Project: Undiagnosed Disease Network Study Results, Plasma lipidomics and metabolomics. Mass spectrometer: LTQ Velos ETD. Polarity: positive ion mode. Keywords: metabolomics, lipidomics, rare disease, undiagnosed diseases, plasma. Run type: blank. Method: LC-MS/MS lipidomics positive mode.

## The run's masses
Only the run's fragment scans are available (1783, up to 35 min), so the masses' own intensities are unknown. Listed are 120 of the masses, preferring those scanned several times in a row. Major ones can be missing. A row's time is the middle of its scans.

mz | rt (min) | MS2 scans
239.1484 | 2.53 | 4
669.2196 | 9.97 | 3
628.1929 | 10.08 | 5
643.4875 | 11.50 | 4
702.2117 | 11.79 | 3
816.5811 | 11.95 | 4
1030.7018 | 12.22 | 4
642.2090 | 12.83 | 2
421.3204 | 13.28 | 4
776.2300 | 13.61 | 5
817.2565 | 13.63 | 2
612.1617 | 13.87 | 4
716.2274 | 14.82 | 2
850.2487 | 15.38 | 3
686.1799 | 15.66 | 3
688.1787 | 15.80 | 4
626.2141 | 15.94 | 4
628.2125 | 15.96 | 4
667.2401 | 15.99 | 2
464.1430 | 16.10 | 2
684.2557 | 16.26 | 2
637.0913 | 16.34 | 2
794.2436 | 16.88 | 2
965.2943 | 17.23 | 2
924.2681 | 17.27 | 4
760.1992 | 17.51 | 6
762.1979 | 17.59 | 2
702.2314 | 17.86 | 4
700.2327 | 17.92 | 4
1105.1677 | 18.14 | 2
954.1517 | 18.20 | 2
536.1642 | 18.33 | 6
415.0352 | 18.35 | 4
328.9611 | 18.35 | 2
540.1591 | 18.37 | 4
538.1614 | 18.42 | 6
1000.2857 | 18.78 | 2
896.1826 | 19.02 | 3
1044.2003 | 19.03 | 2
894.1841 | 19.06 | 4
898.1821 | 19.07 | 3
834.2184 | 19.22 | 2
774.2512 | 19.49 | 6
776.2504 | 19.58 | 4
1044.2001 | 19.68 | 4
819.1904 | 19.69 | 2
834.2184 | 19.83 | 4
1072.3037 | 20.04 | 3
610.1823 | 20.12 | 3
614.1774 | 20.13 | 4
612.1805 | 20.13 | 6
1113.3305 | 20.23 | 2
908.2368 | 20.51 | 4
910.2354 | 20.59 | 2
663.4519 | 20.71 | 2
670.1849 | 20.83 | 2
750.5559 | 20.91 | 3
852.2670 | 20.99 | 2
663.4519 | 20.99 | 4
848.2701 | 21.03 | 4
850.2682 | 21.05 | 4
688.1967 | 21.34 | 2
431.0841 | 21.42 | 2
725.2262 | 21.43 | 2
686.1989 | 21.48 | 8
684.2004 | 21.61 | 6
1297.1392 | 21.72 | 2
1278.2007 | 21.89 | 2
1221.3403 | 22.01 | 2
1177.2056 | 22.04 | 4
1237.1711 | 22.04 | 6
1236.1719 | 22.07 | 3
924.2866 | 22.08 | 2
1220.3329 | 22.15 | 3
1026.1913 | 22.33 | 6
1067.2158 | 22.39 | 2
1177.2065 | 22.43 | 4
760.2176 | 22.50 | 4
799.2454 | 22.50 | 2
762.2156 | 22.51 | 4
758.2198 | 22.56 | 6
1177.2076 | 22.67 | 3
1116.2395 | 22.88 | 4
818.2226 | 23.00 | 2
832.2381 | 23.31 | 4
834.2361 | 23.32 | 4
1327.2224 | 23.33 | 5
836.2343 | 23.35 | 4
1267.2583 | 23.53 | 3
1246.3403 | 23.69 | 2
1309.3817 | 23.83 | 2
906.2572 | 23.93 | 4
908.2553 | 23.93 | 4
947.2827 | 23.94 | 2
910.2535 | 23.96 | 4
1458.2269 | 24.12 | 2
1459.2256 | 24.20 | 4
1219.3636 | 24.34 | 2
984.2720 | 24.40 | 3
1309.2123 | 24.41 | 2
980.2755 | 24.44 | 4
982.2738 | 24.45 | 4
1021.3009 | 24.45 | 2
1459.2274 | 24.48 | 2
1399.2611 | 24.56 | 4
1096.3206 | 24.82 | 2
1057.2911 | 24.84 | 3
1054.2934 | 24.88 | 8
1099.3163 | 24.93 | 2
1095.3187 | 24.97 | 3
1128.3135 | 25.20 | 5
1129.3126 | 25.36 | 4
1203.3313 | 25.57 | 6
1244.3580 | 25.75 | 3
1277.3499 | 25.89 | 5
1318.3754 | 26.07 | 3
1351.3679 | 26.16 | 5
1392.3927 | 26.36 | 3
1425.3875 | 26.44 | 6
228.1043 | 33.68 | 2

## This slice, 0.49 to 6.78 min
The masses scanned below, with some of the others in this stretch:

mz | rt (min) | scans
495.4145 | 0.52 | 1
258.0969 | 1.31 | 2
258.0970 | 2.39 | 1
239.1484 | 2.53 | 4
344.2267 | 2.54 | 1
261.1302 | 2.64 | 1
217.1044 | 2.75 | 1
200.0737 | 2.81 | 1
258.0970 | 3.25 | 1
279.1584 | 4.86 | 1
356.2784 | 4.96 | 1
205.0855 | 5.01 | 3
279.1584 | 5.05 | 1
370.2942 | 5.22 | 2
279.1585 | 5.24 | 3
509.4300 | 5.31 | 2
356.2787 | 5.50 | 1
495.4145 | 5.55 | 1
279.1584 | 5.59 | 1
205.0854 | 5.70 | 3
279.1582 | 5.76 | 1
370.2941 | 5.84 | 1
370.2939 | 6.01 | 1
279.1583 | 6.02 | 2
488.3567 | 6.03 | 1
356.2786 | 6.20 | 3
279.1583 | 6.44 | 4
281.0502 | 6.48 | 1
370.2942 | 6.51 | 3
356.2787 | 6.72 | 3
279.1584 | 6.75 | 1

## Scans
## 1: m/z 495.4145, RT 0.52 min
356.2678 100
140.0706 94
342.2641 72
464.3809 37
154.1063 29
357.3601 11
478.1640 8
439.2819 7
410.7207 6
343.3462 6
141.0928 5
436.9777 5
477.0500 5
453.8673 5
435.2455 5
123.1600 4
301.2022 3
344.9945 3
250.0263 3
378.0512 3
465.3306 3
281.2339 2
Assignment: Ranked ion formulas (unconfirmed): C29H55N2O4+ 0.24. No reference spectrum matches.

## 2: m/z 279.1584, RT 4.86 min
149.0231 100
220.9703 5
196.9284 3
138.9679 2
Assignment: Ion C16H23O4+, likely [M+H]+ of C16H22O4; structure open. Estimated probability 0.96.
Annotated peaks: 149.0231 C8H5O3+

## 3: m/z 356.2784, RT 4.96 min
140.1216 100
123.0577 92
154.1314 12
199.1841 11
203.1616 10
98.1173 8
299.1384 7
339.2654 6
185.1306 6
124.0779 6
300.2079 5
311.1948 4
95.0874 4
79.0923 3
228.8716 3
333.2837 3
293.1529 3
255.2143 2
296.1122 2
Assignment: Best ion formula, uncertain: C20H38NO4+. This scan alone may not settle the call. Much of the strong signal is not assigned to this ion.

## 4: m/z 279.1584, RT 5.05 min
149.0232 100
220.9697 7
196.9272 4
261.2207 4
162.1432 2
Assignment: Ion C16H23O4+, likely [M+H]+ of C16H22O4; structure open. Estimated probability 0.96. Likely class: Benzene and substituted derivatives.
Annotated peaks: 149.0232 C8H5O3+

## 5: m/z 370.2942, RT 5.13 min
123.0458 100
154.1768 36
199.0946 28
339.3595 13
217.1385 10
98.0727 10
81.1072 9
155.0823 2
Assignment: Best ion formula, uncertain: C21H40NO4+. This scan alone may not settle the call. Much of the strong signal is not assigned to this ion.

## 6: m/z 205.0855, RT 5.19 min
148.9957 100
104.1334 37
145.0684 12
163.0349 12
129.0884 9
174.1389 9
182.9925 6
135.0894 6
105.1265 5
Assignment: Best ion formula, uncertain: C12H13O3+. This scan alone may not settle the call. Much of the strong signal is not assigned to this ion.

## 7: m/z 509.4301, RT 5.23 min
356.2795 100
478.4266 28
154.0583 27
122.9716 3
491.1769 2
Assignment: Ranked ion formulas (unconfirmed): C30H57N2O4+ 0.54. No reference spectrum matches.

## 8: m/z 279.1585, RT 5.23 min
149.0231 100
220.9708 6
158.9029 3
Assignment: Ion C16H23O4+, likely [M+H]+ of C16H22O4; structure open. Estimated probability 0.96.
Annotated peaks: 149.0231 C8H5O3+

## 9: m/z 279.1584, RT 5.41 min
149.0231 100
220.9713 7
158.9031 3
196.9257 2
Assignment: Ion C16H23O4+, likely [M+H]+ of C16H22O4; structure open. Estimated probability 0.96.
Annotated peaks: 149.0231 C8H5O3+

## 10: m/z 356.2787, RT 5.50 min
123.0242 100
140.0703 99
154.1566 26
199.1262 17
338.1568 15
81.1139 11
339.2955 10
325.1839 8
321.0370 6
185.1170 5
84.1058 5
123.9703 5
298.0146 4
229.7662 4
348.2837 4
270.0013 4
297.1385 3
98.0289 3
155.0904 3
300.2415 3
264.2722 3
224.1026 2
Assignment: Best ion formula, uncertain: C20H38NO4+.

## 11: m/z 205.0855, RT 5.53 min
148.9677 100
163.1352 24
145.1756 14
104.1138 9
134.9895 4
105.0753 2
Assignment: Best ion formula, uncertain: C12H13O3+. This scan alone may not settle the call. Much of the strong signal is not assigned to this ion.

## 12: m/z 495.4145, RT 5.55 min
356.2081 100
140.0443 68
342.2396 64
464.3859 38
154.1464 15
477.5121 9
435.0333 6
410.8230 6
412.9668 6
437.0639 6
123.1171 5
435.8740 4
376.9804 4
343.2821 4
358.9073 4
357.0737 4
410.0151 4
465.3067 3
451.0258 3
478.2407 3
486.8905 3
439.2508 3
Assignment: By mass alone: 140.0443 C5H6N3O2+, 123.1171 C9H15+. No confident formula. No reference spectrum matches.

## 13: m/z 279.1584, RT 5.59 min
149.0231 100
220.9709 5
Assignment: Ion C16H23O4+, likely [M+H]+ of C16H22O4; structure open. Estimated probability 0.75.
Ranked candidates for C16H22O4 [M+H]+: Diisobutyl phthalate, CC(C)COC(=O)c1ccccc1C(=O)OCC(C)C, p=0.26; Dibutyl phthalate, CCCCOC(=O)c1ccccc1C(=O)OCCCC, p=0.07; Octyl hydrogen phthalate, CCCCCCCCOC(=O)c1ccccc1C(=O)O, p=0.06; other, p=0.61
Annotated peaks: 149.0231 C8H5O3+

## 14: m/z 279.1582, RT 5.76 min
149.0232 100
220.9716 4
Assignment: Ion C16H23O4+, likely [M+H]+ of C16H22O4; structure open. Estimated probability 0.79.
Ranked candidates for C16H22O4 [M+H]+: Dibutyl phthalate, CCCCOC(=O)c1ccccc1C(=O)OCCCC, p=0.26; Diisobutyl phthalate, CC(C)COC(=O)c1ccccc1C(=O)OCC(C)C, p=0.06; Octyl hydrogen phthalate, CCCCCCCCOC(=O)c1ccccc1C(=O)O, p=0.06; other, p=0.62
Annotated peaks: 149.0232 C8H5O3+

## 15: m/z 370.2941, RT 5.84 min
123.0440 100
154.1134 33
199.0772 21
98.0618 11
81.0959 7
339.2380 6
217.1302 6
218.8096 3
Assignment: Best ion formula, uncertain: C21H40NO4+. This scan alone may not settle the call. Estimated probability 0.85.
Annotated peaks: 123.0440 C7H7O2+

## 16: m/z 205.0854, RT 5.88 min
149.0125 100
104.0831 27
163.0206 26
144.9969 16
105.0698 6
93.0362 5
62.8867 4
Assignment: Composition C12H13O3+; not identified further. This scan alone may not settle the call. Much of the strong signal is not assigned to this ion.

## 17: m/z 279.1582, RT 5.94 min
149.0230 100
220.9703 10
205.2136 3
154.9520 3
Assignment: Ion C16H23O4+, likely [M+H]+ of C16H22O4; structure open. Estimated probability 0.82. Likely class: Benzene and substituted derivatives.
Ranked candidates for C16H22O4 [M+H]+: Diisobutyl phthalate, CC(C)COC(=O)c1ccccc1C(=O)OCC(C)C, p=0.26; Dibutyl phthalate, CCCCOC(=O)c1ccccc1C(=O)OCCCC, p=0.07; Octyl hydrogen phthalate, CCCCCCCCOC(=O)c1ccccc1C(=O)O, p=0.06; other, p=0.61
Annotated peaks: 149.0230 C8H5O3+

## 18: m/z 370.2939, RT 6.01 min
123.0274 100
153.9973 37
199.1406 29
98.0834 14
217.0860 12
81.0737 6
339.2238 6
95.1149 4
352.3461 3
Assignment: Best ion formula, uncertain: C21H40NO4+. This scan alone may not settle the call. Much of the strong signal is not assigned to this ion.

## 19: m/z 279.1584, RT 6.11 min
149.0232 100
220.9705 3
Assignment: Ion C16H23O4+, likely [M+H]+ of C16H22O4; structure open. Estimated probability 0.89. Likely class: Benzene and substituted derivatives.
Ranked candidates for C16H22O4 [M+H]+: Diisobutyl phthalate, CC(C)COC(=O)c1ccccc1C(=O)OCC(C)C, p=0.25; Dibutyl phthalate, CCCCOC(=O)c1ccccc1C(=O)OCCCC, p=0.06; Octyl hydrogen phthalate, CCCCCCCCOC(=O)c1ccccc1C(=O)O, p=0.06; other, p=0.63
Annotated peaks: 149.0232 C8H5O3+

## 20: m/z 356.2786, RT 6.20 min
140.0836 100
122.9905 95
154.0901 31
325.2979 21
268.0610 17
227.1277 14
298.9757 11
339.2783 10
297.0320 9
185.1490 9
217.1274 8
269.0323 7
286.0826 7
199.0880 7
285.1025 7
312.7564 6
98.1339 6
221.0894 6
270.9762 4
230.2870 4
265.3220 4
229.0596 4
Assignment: Best ion formula, uncertain: C20H38NO4+. Much of the strong signal is not assigned to this ion.

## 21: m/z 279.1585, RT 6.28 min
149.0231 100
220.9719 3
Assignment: Ion C16H23O4+, likely [M+H]+ of C16H22O4; structure open. Estimated probability 0.82.
Ranked candidates for C16H22O4 [M+H]+: Dibutyl phthalate, CCCCOC(=O)c1ccccc1C(=O)OCCCC, p=0.26; Diisobutyl phthalate, CC(C)COC(=O)c1ccccc1C(=O)OCC(C)C, p=0.07; Octyl hydrogen phthalate, CCCCCCCCOC(=O)c1ccccc1C(=O)O, p=0.07; other, p=0.60
Annotated peaks: 149.0231 C8H5O3+

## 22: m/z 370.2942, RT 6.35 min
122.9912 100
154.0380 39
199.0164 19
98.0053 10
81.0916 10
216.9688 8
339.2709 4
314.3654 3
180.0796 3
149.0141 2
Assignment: Best ion formula, uncertain: C21H40NO4+. This scan alone may not settle the call. Much of the strong signal is not assigned to this ion.

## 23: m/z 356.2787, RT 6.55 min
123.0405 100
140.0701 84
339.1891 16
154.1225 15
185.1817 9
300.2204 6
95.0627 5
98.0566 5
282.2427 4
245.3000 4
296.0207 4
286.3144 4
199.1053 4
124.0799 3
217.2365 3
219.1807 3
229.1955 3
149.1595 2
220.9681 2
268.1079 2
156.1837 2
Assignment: Best ion formula, uncertain: C20H38NO4+.

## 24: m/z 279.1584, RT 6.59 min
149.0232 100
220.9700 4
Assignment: Ion C16H23O4+, likely [M+H]+ of C16H22O4; structure open. Estimated probability 0.82.
Ranked candidates for C16H22O4 [M+H]+: Diisobutyl phthalate, CC(C)COC(=O)c1ccccc1C(=O)OCC(C)C, p=0.26; Dibutyl phthalate, CCCCOC(=O)c1ccccc1C(=O)OCCCC, p=0.06; Octyl hydrogen phthalate, CCCCCCCCOC(=O)c1ccccc1C(=O)O, p=0.06; other, p=0.62
Annotated peaks: 149.0232 C8H5O3+

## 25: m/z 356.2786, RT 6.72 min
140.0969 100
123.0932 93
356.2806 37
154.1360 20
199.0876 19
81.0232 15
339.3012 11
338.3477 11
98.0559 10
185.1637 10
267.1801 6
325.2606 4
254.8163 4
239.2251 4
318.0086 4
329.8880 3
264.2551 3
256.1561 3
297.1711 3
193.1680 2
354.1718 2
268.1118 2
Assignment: Best ion formula, uncertain: C20H38NO4+. This scan alone may not settle the call. Much of the strong signal is not assigned to this ion.

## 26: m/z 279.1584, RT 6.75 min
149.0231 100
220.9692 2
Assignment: Ion C16H23O4+, likely [M+H]+ of C16H22O4; structure open. Estimated probability 0.96. Likely class: Benzene and substituted derivatives.
Annotated peaks: 149.0231 C8H5O3+

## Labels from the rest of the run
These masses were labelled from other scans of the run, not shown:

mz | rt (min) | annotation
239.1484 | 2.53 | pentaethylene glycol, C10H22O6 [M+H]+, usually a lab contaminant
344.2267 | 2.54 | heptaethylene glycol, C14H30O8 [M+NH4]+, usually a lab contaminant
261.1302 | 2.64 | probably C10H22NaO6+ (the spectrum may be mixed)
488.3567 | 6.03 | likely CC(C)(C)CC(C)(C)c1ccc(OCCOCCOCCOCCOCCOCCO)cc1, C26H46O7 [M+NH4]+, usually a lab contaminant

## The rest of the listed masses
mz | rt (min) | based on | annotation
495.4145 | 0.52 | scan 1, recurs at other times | unknown (perhaps background, or a peak's tail)
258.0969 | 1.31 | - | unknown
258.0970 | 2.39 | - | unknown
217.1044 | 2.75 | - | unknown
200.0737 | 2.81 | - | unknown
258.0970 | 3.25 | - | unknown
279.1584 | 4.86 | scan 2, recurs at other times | probably C16H22O4 [M+H]+ (perhaps background, or a peak's tail)
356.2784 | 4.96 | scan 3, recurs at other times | tentatively C20H38NO4+ (the spectrum may be mixed) (perhaps background, or a peak's tail)
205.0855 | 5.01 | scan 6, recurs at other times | tentatively C12H13O3+ (the spectrum may be mixed) (perhaps background, or a peak's tail)
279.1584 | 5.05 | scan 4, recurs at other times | probably C16H22O4 [M+H]+ (perhaps background, or a peak's tail)
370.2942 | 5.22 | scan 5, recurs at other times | tentatively C21H40NO4+ (the spectrum may be mixed) (perhaps background, or a peak's tail)
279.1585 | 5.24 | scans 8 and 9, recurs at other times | probably C16H22O4 [M+H]+ (perhaps background, or a peak's tail)
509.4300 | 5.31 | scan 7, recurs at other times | unknown (perhaps background, or a peak's tail)
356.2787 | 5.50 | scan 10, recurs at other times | tentatively C20H38NO4+ (perhaps background, or a peak's tail)
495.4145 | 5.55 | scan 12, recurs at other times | unknown (perhaps background, or a peak's tail)
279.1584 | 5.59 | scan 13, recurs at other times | probably C16H22O4 [M+H]+ (perhaps background, or a peak's tail)
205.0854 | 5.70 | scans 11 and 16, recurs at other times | tentatively C12H13O3+ (the spectrum may be mixed) (perhaps background, or a peak's tail)
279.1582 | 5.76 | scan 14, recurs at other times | probably C16H22O4 [M+H]+ (perhaps background, or a peak's tail)
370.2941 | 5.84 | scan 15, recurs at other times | tentatively C21H40NO4+ (perhaps background, or a peak's tail)
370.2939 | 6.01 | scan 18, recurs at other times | tentatively C21H40NO4+ (the spectrum may be mixed) (perhaps background, or a peak's tail)
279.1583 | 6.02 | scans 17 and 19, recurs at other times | probably C16H22O4 [M+H]+ (perhaps background, or a peak's tail)
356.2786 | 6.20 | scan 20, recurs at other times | tentatively C20H38NO4+ (the spectrum may be mixed) (perhaps background, or a peak's tail)
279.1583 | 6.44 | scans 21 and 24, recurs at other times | probably C16H22O4 [M+H]+ (perhaps background, or a peak's tail)
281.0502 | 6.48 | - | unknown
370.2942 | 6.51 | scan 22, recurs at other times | tentatively C21H40NO4+ (the spectrum may be mixed) (perhaps background, or a peak's tail)
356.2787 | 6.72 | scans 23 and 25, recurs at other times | tentatively C20H38NO4+ (perhaps background, or a peak's tail)
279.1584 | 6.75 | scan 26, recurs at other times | probably C16H22O4 [M+H]+ (perhaps background, or a peak's tail)